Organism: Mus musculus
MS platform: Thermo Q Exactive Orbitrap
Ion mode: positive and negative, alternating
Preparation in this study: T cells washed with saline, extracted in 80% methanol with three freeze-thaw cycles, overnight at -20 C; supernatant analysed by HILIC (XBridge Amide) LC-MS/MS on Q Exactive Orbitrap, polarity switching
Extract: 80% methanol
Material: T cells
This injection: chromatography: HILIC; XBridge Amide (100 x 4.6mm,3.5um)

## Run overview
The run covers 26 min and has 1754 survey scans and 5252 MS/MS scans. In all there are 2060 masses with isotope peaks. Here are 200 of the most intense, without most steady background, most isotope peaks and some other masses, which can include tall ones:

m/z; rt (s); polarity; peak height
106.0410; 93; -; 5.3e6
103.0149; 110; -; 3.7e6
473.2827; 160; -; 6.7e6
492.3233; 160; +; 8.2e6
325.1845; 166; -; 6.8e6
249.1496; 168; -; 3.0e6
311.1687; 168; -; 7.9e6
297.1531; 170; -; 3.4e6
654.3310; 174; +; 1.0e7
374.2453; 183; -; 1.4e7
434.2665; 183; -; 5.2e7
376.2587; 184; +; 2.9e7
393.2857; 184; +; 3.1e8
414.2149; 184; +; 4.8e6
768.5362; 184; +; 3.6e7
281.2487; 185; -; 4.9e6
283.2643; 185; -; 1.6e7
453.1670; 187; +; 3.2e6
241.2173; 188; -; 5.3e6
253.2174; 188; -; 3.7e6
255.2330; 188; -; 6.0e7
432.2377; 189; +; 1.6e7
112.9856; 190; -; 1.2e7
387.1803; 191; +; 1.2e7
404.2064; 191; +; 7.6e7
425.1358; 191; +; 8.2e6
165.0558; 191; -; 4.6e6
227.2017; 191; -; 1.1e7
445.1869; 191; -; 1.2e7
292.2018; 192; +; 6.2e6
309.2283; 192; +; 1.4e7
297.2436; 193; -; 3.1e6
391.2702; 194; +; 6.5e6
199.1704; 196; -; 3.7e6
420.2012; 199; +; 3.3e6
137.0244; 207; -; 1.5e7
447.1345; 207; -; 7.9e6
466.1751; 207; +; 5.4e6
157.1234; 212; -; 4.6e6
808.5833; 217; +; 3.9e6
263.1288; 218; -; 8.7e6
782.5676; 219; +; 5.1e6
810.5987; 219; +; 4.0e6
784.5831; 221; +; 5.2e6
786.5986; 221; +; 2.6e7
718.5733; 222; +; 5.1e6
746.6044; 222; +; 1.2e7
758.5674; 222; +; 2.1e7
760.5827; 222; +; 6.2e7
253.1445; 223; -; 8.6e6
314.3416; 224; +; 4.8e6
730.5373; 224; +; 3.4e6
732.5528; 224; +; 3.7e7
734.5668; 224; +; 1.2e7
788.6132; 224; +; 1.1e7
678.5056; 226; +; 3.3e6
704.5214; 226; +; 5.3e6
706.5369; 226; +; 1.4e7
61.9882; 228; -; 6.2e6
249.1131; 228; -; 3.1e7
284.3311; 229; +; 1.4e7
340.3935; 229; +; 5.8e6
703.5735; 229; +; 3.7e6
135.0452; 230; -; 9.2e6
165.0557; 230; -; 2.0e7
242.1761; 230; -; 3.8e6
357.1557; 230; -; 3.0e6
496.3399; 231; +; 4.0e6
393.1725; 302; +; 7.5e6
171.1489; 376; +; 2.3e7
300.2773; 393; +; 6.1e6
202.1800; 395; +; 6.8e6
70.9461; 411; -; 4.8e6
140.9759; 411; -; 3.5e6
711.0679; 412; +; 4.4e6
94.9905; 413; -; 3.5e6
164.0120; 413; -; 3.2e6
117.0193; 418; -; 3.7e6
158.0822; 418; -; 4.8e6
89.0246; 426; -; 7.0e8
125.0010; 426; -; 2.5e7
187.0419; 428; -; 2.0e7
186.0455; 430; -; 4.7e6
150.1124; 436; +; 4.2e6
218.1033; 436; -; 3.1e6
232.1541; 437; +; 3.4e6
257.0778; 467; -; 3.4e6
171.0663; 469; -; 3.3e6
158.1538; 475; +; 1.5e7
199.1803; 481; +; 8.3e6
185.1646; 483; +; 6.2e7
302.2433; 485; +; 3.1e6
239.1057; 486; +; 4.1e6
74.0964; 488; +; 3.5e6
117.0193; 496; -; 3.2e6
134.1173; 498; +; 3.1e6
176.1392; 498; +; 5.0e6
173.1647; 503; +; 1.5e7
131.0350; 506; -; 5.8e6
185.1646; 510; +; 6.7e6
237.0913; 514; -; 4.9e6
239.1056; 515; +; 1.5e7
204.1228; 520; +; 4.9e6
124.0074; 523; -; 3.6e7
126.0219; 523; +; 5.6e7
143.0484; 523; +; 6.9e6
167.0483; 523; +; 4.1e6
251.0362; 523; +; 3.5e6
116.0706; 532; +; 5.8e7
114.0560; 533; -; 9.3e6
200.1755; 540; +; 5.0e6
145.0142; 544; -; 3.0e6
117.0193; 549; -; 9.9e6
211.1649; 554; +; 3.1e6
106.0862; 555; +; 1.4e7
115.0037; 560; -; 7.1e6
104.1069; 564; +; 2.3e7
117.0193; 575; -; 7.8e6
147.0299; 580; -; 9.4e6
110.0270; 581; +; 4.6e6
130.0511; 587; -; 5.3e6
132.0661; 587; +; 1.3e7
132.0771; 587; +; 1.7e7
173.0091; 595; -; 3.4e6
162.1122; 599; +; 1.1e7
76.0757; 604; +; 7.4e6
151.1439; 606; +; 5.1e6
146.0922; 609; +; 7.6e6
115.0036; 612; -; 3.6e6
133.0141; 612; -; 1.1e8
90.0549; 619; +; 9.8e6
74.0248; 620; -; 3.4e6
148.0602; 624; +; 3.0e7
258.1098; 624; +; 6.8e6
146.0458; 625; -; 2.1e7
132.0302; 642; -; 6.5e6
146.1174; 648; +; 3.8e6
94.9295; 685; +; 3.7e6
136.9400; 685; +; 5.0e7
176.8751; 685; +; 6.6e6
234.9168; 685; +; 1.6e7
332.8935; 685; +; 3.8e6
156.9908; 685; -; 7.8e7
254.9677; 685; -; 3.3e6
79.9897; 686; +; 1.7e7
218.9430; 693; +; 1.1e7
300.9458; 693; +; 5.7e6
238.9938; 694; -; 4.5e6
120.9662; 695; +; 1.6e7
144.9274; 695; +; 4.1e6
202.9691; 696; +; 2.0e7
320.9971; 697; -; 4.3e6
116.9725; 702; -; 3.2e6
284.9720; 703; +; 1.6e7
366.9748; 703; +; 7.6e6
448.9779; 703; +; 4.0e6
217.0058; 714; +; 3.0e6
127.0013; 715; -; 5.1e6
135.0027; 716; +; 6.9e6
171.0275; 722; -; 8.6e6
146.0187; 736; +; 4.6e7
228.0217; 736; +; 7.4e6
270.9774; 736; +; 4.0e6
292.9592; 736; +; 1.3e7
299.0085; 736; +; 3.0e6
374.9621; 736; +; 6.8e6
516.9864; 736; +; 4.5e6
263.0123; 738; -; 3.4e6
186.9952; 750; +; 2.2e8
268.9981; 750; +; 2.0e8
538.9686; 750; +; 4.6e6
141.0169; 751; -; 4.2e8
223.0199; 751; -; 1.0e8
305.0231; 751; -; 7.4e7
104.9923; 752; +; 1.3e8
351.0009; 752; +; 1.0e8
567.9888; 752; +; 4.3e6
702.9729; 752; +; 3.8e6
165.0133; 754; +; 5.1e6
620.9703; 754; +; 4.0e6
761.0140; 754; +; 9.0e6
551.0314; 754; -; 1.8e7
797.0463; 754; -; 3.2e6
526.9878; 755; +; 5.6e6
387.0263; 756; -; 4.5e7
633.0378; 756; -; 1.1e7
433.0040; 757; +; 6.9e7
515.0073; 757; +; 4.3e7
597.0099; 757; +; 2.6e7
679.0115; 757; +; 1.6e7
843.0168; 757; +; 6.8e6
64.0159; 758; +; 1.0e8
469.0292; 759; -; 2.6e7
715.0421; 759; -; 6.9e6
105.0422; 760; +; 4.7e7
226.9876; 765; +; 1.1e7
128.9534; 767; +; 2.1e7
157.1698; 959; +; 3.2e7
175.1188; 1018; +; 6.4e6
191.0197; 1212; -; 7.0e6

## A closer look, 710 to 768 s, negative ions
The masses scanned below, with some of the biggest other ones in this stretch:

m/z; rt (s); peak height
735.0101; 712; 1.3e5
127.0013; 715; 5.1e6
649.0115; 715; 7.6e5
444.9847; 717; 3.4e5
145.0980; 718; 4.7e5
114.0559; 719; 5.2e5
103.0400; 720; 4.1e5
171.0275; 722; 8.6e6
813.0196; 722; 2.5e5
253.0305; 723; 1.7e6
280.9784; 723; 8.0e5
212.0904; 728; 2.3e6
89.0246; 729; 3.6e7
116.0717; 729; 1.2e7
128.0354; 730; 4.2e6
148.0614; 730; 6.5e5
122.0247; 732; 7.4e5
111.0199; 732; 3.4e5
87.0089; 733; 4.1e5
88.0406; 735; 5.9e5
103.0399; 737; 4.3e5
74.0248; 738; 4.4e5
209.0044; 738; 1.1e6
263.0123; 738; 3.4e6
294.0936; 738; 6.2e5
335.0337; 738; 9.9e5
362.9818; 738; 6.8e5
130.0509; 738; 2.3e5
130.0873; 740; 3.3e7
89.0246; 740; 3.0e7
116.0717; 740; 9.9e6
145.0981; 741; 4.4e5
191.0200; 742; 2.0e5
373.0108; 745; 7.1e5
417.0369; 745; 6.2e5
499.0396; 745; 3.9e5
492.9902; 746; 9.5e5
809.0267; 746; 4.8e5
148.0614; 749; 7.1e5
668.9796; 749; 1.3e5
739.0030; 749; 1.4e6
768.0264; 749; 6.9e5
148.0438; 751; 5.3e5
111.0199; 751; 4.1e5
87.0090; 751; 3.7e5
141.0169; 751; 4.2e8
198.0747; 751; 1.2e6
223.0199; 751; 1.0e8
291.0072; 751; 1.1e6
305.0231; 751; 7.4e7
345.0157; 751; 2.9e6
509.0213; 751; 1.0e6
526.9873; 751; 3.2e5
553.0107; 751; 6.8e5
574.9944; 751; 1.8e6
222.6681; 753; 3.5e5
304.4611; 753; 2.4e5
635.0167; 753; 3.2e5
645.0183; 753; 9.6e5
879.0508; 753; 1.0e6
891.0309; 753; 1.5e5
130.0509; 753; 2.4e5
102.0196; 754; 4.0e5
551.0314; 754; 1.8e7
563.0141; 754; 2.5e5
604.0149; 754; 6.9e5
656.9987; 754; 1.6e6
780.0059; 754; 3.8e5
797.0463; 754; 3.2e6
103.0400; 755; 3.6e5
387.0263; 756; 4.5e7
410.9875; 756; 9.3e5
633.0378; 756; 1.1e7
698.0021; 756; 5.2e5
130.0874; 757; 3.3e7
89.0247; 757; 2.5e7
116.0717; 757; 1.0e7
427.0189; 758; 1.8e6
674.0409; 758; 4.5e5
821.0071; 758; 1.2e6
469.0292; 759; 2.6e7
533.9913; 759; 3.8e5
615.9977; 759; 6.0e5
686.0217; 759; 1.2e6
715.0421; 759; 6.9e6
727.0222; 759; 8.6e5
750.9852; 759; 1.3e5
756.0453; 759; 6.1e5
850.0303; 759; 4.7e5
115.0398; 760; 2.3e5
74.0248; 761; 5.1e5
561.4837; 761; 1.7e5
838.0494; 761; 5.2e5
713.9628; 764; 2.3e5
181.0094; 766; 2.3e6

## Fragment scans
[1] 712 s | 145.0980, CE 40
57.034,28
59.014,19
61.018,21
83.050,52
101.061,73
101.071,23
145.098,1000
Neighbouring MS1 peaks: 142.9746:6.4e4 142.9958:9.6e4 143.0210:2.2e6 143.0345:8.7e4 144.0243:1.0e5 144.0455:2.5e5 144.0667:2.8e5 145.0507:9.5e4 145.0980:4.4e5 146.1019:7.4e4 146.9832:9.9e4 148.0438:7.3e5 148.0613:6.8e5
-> The ion is C6H13N2O2-. Estimated probability 1.00. Likely class: Carboxylic acids and derivatives.
Assigned peaks:
  57.034 = C3H5O- loss of C3H8N2O
  59.014 = C2H3O2- loss of C4H10N2
  83.050 = C5H7O- loss of CH6N2O
  101.061 = C5H9O2- loss of CH4N2
  101.071 = C4H9N2O- loss of C2H4O
  145.098 = C6H13N2O2- (precursor)

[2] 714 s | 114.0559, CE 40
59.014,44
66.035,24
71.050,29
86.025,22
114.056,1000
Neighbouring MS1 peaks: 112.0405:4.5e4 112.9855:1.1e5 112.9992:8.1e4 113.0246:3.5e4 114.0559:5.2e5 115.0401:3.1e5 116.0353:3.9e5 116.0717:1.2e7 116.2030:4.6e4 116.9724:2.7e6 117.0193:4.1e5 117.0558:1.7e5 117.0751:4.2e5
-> Ion C5H8NO2-, likely [M-H]- of C5H9NO2; structure open. Estimated probability 0.91.
Assigned peaks:
  59.014 = C2H3O2- loss of C3H5N
  66.035 = C4H4N- loss of CH4O2
  71.050 = C4H7O- loss of HNCO
  86.025 = C3H4NO2- loss of C2H4
  114.056 = C5H8NO2- (precursor)

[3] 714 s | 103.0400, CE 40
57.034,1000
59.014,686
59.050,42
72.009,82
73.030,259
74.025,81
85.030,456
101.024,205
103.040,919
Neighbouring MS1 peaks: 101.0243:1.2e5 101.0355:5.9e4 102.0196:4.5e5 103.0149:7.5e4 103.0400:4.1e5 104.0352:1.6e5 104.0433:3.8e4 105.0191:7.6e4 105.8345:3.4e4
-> The ion is C4H7O3-. Estimated probability 1.00.
Assigned peaks:
  57.034 = C3H5O- loss of CH2O2
  59.014 = C2H3O2- loss of C2H4O
  59.050 = C3H7O- loss of CO2
  73.030 = C3H5O2- loss of CH2O
  85.030 = C4H5O2- loss of H2O
  103.040 = C4H7O3- (precursor)

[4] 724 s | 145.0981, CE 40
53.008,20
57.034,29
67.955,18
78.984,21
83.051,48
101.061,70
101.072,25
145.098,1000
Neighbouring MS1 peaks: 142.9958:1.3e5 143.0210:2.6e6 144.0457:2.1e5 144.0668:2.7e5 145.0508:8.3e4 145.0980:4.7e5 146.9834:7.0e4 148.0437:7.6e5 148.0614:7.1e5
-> The ion is C6H13N2O2-. Estimated probability 1.00.
Assigned peaks:
  57.034 = C3H5O- loss of C3H8N2O
  83.051 = C5H7O- loss of CH6N2O
  101.061 = C5H9O2- loss of CH4N2
  101.072 = C4H9N2O- loss of C2H4O
  145.098 = C6H13N2O2- (precursor)

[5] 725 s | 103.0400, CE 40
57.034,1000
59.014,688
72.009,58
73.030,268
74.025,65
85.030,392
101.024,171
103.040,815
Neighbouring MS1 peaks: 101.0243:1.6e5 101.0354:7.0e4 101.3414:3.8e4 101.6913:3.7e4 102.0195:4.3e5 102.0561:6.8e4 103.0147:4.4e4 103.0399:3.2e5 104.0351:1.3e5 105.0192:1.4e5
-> The ion is C4H7O3-. Estimated probability 1.00.
Assigned peaks:
  57.034 = C3H5O- loss of CH2O2
  59.014 = C2H3O2- loss of C2H4O
  73.030 = C3H5O2- loss of CH2O
  85.030 = C4H5O2- loss of H2O
  103.040 = C4H7O3- (precursor)

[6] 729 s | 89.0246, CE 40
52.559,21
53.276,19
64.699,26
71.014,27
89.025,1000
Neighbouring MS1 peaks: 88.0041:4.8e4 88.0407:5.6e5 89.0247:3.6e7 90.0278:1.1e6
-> The ion is C3H5O3-. This scan alone may not settle the call.

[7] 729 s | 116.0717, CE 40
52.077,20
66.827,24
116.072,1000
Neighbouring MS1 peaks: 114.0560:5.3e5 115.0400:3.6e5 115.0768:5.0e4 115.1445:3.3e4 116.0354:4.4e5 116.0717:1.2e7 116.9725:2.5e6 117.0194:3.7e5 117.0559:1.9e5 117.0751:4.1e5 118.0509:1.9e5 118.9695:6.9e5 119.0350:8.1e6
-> The ion is C5H10NO2-. This scan alone may not settle the call.

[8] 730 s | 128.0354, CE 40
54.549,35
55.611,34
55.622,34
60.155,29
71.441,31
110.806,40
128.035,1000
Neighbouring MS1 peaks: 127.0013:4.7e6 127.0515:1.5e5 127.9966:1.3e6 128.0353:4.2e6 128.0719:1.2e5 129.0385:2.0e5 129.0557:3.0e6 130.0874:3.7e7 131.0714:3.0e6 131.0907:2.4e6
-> Best ion formula, uncertain: C5H6NO3-. This scan alone may not settle the call.

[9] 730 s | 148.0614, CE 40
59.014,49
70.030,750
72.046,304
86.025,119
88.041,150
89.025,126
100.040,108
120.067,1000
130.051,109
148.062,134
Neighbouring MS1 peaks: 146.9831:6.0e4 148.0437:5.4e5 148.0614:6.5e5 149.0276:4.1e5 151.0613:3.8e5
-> The ion is C5H10NO4-. Estimated probability 1.00.
Assigned peaks:
  59.014 = C2H3O2- loss of C3H7NO2
  70.030 = C3H4NO- loss of C2H6O3
  72.046 = C3H6NO- loss of C2H4O3
  86.025 = C3H4NO2- loss of C2H6O2
  88.041 = C3H6NO2- loss of C2H4O2
  89.025 = C3H5O3- loss of C2H5NO
  100.040 = C4H6NO2- loss of CH4O2
  120.067 = C4H10NO3- loss of CO
  130.051 = C5H8NO3- loss of H2O
  148.062 = C5H10NO4- (precursor)

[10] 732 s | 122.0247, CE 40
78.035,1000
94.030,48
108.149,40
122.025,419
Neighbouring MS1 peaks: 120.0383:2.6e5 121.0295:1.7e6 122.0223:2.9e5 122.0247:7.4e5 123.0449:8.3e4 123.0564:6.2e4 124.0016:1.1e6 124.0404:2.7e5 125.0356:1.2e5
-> Ion C6H4NO2-, likely [M-H]- of C6H5NO2; structure open. Estimated probability 0.98.
Assigned peaks:
  78.035 = C5H4N- loss of CO2
  94.030 = C5H4NO- loss of CO
  122.025 = C6H4NO2- (precursor)

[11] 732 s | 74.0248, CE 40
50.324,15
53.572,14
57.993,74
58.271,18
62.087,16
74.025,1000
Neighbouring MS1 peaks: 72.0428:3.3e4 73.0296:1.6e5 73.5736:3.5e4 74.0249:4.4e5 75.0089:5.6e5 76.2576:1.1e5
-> Likely Acetohydroxamic acid, CC(=O)NO (C2H5NO2, [M-H]-). This scan alone may not settle the call. Estimated probability 0.75.
Structure candidates for C2H5NO2 [M-H]-, most likely first:
  Acetohydroxamic acid, CC(=O)NO (75%)
  something else (25%)
Assigned peaks:
  57.993 = CNO2- loss of CH4
  74.025 = C2H4NO2- (precursor)

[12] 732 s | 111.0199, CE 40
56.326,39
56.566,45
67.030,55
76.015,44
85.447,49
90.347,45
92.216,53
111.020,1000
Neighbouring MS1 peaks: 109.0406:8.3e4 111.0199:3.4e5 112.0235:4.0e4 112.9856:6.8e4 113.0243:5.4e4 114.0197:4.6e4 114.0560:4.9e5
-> The ion is C4H3N2O2-. This scan alone may not settle the call.

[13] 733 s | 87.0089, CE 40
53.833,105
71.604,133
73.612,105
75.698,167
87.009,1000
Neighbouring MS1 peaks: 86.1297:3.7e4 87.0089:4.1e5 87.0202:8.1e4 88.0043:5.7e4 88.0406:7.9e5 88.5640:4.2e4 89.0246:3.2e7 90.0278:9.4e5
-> Best ion formula, uncertain: C3H3O3-. May be an in-source fragment.

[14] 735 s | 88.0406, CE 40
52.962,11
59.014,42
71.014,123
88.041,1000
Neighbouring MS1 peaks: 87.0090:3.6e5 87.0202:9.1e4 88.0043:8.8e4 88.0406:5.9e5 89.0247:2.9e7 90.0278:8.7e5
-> The ion is C3H6NO2-. Estimated probability 0.95.
Assigned peaks:
  59.014 = C2H3O2- loss of CH3N
  71.014 = C3H3O2- loss of NH3
  88.041 = C3H6NO2- (precursor)

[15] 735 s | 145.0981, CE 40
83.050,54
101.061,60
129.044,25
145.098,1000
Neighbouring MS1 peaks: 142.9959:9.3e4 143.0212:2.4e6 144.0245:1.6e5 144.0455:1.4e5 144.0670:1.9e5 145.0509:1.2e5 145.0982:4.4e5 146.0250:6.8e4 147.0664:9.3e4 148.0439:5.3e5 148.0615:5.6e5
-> The ion is C6H13N2O2-. Estimated probability 0.99.
Assigned peaks:
  83.050 = C5H7O- loss of CH6N2O
  101.061 = C5H9O2- loss of CH4N2
  145.098 = C6H13N2O2- (precursor)

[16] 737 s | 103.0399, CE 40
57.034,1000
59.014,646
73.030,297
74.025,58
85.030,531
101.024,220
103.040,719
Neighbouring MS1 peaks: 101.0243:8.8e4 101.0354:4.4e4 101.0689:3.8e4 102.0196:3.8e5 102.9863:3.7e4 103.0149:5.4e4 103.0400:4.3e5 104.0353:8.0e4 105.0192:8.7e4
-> The ion is C4H7O3-. Estimated probability 1.00.
Assigned peaks:
  57.034 = C3H5O- loss of CH2O2
  59.014 = C2H3O2- loss of C2H4O
  73.030 = C3H5O2- loss of CH2O
  85.030 = C4H5O2- loss of H2O
  103.040 = C4H7O3- (precursor)

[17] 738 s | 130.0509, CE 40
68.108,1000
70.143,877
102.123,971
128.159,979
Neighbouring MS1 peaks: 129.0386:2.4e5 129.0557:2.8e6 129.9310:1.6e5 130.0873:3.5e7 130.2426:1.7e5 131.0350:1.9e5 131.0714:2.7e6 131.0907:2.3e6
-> Best ion formula, uncertain: C5H8NO3-. This scan alone may not settle the call. The spectrum may be mixed.

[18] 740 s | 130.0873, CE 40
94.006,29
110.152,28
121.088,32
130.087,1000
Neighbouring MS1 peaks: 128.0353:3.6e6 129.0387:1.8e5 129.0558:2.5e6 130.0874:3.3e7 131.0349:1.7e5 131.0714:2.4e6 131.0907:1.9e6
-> Best ion formula, uncertain: C6H12NO2-.

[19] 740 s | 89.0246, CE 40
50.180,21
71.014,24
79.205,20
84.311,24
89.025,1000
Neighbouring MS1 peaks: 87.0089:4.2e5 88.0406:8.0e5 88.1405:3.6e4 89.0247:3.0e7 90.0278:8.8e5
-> The ion is C3H5O3-. May be an in-source fragment.

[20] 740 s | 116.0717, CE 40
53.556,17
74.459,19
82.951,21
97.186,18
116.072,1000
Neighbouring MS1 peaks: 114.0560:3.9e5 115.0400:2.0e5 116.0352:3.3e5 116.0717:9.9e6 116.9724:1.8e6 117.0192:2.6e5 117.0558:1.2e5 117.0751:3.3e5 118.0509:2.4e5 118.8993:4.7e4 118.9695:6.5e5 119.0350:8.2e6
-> The ion is C5H10NO2-. This scan alone may not settle the call.

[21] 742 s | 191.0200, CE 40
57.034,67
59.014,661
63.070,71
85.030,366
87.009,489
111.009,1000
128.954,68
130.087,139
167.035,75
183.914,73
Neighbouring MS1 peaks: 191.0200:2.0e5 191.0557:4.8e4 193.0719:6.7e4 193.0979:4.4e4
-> Likely Citric acid, O=C(O)CC(O)(CC(=O)O)C(=O)O or a close isomer (C6H8O7, [M-H]-). Estimated probability 0.77. Likely class: Carboxylic acids and derivatives.
Structure candidates for C6H8O7 [M-H]-, most likely first:
  Citric acid, O=C(O)CC(O)(CC(=O)O)C(=O)O (46%)
  something else (54%)
Assigned peaks:
  57.034 = C3H5O-
  59.014 = C2H3O2-
  85.030 = C4H5O2-
  87.009 = C3H3O3-
  111.009 = C5H3O3- loss of CH4O4

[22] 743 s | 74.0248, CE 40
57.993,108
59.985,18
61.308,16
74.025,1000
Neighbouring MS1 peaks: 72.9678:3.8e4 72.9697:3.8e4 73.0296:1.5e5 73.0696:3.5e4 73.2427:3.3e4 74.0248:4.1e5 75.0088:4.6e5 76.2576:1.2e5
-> [M-H]- of C2H5NO2; a weak lead is Acetohydroxamic acid, CC(=O)NO or something close to it. Estimated probability 0.51. Likely class: Carboxylic acids and derivatives.
Structure candidates for C2H5NO2 [M-H]-, most likely first:
  Acetohydroxamic acid, CC(=O)NO (47%)
  something else (53%)
Assigned peaks:
  57.993 = CNO2- loss of CH4
  74.025 = C2H4NO2- (precursor)

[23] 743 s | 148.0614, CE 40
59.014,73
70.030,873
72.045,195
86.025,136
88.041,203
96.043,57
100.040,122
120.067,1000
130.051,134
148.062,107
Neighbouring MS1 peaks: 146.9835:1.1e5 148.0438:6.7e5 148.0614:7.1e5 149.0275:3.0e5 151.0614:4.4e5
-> The ion is C5H10NO4-. Estimated probability 1.00.
Assigned peaks:
  59.014 = C2H3O2- loss of C3H7NO2
  70.030 = C3H4NO- loss of C2H6O3
  72.045 = C3H6NO- loss of C2H4O3
  86.025 = C3H4NO2- loss of C2H6O2
  88.041 = C3H6NO2- loss of C2H4O2
  100.040 = C4H6NO2- loss of CH4O2
  120.067 = C4H10NO3- loss of CO
  130.051 = C5H8NO3- loss of H2O
  148.062 = C5H10NO4- (precursor)

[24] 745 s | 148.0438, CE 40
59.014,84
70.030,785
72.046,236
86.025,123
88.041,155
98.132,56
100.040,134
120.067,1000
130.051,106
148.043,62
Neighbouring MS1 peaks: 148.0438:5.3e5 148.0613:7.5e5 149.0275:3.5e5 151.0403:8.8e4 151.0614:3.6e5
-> The ion is C5H10NO2S-. Estimated probability 0.94. Likely class: Carboxylic acids and derivatives. The spectrum may be mixed.
Assigned peaks:
  59.014 = C2H3O2- loss of C3H7NS
  70.030 = C3H4NO- loss of C2H6OS
  72.046 = C3H6NO- loss of C2H4OS
  86.025 = C3H4NO2- loss of C2H6S
  88.041 = C3H6NO2- loss of C2H4S
  100.040 = C4H6NO2- loss of CH4S
  148.043 = C5H10NO2S- (precursor)

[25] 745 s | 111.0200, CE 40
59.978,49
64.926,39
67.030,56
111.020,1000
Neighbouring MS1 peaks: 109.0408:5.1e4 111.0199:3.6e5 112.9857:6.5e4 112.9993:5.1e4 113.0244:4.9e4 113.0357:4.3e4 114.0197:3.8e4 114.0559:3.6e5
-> The ion is C4H3N2O2-.

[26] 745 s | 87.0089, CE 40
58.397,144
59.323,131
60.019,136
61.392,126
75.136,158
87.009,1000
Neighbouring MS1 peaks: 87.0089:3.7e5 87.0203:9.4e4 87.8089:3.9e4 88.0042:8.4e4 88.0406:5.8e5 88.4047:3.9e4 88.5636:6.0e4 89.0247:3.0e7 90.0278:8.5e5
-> Reads as inorganic or metal-containing ion. This scan alone may not settle the call. Estimated probability 0.78.

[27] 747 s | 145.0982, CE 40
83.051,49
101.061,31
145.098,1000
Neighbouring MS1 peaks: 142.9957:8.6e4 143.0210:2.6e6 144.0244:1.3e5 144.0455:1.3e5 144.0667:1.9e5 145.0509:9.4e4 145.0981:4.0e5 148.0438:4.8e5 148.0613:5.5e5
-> The ion is C6H13N2O2-. Estimated probability 0.99.
Assigned peaks:
  83.051 = C5H7O- loss of CH6N2O
  101.061 = C5H9O2- loss of CH4N2
  145.098 = C6H13N2O2- (precursor)

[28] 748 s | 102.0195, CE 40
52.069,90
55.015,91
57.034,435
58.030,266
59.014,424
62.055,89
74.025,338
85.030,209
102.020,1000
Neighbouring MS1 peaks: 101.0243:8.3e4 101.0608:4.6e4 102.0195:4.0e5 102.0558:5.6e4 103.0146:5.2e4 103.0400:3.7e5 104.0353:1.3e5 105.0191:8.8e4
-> The ion is C3H4NO3-. Estimated probability 1.00. Likely class: Carboxylic acids and derivatives.
Assigned peaks:
  58.030 = C2H4NO- loss of CO2
  59.014 = C2H3O2- loss of HNCO
  74.025 = C2H4NO2- loss of CO
  102.020 = C3H4NO3- (precursor)

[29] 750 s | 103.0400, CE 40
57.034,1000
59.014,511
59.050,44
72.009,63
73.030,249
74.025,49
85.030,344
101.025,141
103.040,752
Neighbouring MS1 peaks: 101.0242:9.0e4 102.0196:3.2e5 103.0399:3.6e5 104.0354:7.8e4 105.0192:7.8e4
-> The ion is C4H7O3-. Estimated probability 1.00.
Assigned peaks:
  57.034 = C3H5O- loss of CH2O2
  59.014 = C2H3O2- loss of C2H4O
  59.050 = C3H7O- loss of CO2
  73.030 = C3H5O2- loss of CH2O
  85.030 = C4H5O2- loss of H2O
  103.040 = C4H7O3- (precursor)

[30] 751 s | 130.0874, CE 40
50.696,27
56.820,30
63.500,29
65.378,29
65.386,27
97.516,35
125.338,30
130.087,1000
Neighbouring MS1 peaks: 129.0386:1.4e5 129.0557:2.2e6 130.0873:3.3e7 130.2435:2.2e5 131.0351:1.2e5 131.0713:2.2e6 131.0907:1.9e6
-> The ion is C6H12NO2-. This scan alone may not settle the call.

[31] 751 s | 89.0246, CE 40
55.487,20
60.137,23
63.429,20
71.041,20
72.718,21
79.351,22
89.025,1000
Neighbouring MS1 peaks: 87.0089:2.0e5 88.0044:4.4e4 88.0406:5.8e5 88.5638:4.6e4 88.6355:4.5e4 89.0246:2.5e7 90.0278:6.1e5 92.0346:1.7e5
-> The ion is C3H5O3-. May be an in-source fragment.

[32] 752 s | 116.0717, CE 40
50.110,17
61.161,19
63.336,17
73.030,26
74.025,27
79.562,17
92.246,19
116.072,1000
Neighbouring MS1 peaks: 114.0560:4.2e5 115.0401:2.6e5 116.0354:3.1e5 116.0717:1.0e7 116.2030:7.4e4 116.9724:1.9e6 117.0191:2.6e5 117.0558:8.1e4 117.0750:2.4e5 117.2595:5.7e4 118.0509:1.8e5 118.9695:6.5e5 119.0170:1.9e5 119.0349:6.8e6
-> The ion is C5H10NO2-.

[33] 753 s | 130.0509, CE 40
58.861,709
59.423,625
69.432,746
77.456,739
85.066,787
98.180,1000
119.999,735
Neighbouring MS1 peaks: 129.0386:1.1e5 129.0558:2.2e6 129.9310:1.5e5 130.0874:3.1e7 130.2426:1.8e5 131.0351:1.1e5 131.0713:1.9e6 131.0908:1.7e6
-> The ion is C5H8NO3-. This scan alone may not settle the call. The spectrum may be mixed.

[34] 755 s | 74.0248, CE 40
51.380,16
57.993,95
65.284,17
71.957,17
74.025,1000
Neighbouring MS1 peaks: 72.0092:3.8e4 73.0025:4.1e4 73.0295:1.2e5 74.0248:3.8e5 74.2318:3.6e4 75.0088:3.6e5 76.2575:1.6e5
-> Ion C2H4NO2-, likely [M-H]- of C2H5NO2; structure open. Estimated probability 0.97. Likely class: Carboxylic acids and derivatives.
Structure candidates for C2H5NO2 [M-H]-, most likely first:
  Acetohydroxamic acid, CC(=O)NO (21%)
  something else (79%)
Assigned peaks:
  57.993 = CNO2- loss of CH4
  74.025 = C2H4NO2- (precursor)

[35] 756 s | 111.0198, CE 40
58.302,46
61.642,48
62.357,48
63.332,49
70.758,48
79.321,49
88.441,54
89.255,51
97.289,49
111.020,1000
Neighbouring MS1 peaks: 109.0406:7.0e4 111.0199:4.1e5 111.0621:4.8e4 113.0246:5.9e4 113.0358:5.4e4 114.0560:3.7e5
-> Best ion formula, uncertain: C4H3N2O2-. This scan alone may not settle the call.

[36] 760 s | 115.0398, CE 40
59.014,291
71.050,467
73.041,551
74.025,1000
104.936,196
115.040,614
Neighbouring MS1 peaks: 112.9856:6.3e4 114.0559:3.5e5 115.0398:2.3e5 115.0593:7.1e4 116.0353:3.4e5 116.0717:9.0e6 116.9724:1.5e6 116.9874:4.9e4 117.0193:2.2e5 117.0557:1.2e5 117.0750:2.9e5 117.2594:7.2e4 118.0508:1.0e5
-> The ion is C5H7O3-.

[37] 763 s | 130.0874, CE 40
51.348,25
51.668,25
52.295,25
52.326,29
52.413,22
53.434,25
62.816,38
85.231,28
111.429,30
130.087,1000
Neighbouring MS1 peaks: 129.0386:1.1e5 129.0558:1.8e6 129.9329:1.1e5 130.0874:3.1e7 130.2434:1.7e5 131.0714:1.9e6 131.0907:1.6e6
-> The ion is C6H12NO2-. This scan alone may not settle the call.

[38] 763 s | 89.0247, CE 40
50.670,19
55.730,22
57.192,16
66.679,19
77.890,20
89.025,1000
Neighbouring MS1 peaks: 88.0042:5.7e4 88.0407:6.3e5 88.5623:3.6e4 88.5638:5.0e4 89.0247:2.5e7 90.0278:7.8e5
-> The ion is C3H5O3-. May be an in-source fragment.

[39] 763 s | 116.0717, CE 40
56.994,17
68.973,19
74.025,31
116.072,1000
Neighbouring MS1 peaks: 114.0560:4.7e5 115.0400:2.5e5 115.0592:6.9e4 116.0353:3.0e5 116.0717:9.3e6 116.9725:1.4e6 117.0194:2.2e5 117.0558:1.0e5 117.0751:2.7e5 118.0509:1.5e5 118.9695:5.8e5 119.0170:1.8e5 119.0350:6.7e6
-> Best ion formula, uncertain: C5H10NO2-.

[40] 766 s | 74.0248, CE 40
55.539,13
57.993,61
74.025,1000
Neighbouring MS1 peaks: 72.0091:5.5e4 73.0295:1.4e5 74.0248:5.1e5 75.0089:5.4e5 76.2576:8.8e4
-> Tentatively Acetohydroxamic acid, CC(=O)NO (C2H5NO2, [M-H]-). Estimated probability 0.57. Likely class: Carboxylic acids and derivatives. This scan alone may not settle the call.
Structure candidates for C2H5NO2 [M-H]-, most likely first:
  Acetohydroxamic acid, CC(=O)NO (57%)
  Glycine, NCC(=O)O (3%)
  something else (40%)
Assigned peaks:
  57.993 = CNO2- loss of CH4
  74.025 = C2H4NO2- (precursor)

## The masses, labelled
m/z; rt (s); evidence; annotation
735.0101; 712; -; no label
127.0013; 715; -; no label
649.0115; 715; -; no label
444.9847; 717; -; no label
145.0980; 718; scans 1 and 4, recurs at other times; C6H13N2O2- (perhaps background, or a peak's tail)
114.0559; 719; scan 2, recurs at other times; probably C5H9NO2 [M-H]- (perhaps background, or a peak's tail)
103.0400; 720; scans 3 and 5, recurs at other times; C4H7O3- (perhaps background, or a peak's tail)
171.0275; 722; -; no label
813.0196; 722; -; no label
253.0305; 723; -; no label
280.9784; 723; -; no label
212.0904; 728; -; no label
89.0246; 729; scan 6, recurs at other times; probably C3H5O3- (perhaps background, or a peak's tail)
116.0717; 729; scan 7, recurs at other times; probably C5H10NO2- (perhaps background, or a peak's tail)
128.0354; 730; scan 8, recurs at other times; tentatively C5H6NO3- (perhaps background, or a peak's tail)
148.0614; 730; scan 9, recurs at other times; C5H10NO4- (perhaps background, or a peak's tail)
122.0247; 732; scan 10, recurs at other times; probably C6H5NO2 [M-H]- (perhaps background, or a peak's tail)
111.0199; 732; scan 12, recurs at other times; probably C4H3N2O2- (perhaps background, or a peak's tail)
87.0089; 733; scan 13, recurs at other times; tentatively C3H3O3- (perhaps background, or a peak's tail)
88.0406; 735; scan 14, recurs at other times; C3H6NO2- (perhaps background, or a peak's tail)
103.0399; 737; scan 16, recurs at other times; C4H7O3- (perhaps background, or a peak's tail)
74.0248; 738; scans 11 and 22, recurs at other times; likely Acetohydroxamic acid, C2H5NO2 [M-H]- (perhaps background, or a peak's tail)
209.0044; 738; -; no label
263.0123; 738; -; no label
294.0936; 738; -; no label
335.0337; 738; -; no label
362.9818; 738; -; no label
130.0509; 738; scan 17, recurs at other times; tentatively C5H8NO3- (the spectrum may be mixed) (perhaps background, or a peak's tail)
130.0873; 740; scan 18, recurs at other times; tentatively C6H12NO2- (perhaps background, or a peak's tail)
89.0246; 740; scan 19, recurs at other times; probably C3H5O3- (perhaps background, or a peak's tail)
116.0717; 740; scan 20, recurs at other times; probably C5H10NO2- (perhaps background, or a peak's tail)
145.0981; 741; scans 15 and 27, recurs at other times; C6H13N2O2- (perhaps background, or a peak's tail)
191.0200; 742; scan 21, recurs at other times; likely Citric acid or an isomer, C6H8O7 [M-H]- (perhaps background, or a peak's tail)
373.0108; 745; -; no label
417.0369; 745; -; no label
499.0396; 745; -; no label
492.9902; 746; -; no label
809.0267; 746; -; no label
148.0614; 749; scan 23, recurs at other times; C5H10NO4- (perhaps background, or a peak's tail)
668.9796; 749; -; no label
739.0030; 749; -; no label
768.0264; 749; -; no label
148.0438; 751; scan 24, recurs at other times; C5H10NO2S- (the spectrum may be mixed) (perhaps background, or a peak's tail)
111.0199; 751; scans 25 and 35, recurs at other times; probably C4H3N2O2- (perhaps background, or a peak's tail)
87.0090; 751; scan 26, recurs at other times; probably an inorganic or metal-containing ion (perhaps background, or a peak's tail)
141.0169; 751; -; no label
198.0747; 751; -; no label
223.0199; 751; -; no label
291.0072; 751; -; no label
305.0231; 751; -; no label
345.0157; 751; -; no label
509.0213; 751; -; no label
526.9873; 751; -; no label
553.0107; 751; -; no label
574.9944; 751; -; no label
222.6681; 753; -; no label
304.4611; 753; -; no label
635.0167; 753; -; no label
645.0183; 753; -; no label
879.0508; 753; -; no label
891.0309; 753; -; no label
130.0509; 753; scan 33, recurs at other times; probably C5H8NO3- (the spectrum may be mixed) (perhaps background, or a peak's tail)
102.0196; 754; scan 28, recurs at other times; C3H4NO3- (perhaps background, or a peak's tail)
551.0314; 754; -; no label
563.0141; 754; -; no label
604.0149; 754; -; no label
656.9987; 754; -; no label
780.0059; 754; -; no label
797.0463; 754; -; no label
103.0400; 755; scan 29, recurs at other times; C4H7O3- (perhaps background, or a peak's tail)
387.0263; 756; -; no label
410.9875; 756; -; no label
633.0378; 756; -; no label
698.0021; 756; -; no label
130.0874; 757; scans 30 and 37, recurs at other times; probably C6H12NO2- (perhaps background, or a peak's tail)
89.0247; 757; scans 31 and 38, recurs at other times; probably C3H5O3- (perhaps background, or a peak's tail)
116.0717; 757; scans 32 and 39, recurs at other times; probably C5H10NO2- (perhaps background, or a peak's tail)
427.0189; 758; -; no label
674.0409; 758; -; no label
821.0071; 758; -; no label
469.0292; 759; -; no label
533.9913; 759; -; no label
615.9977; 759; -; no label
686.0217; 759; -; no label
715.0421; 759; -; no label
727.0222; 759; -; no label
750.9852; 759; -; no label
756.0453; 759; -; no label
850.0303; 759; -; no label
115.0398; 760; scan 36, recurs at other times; probably C5H7O3- (perhaps background, or a peak's tail)
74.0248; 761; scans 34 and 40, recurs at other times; tentatively Acetohydroxamic acid, C2H5NO2 [M-H]- (perhaps background, or a peak's tail)
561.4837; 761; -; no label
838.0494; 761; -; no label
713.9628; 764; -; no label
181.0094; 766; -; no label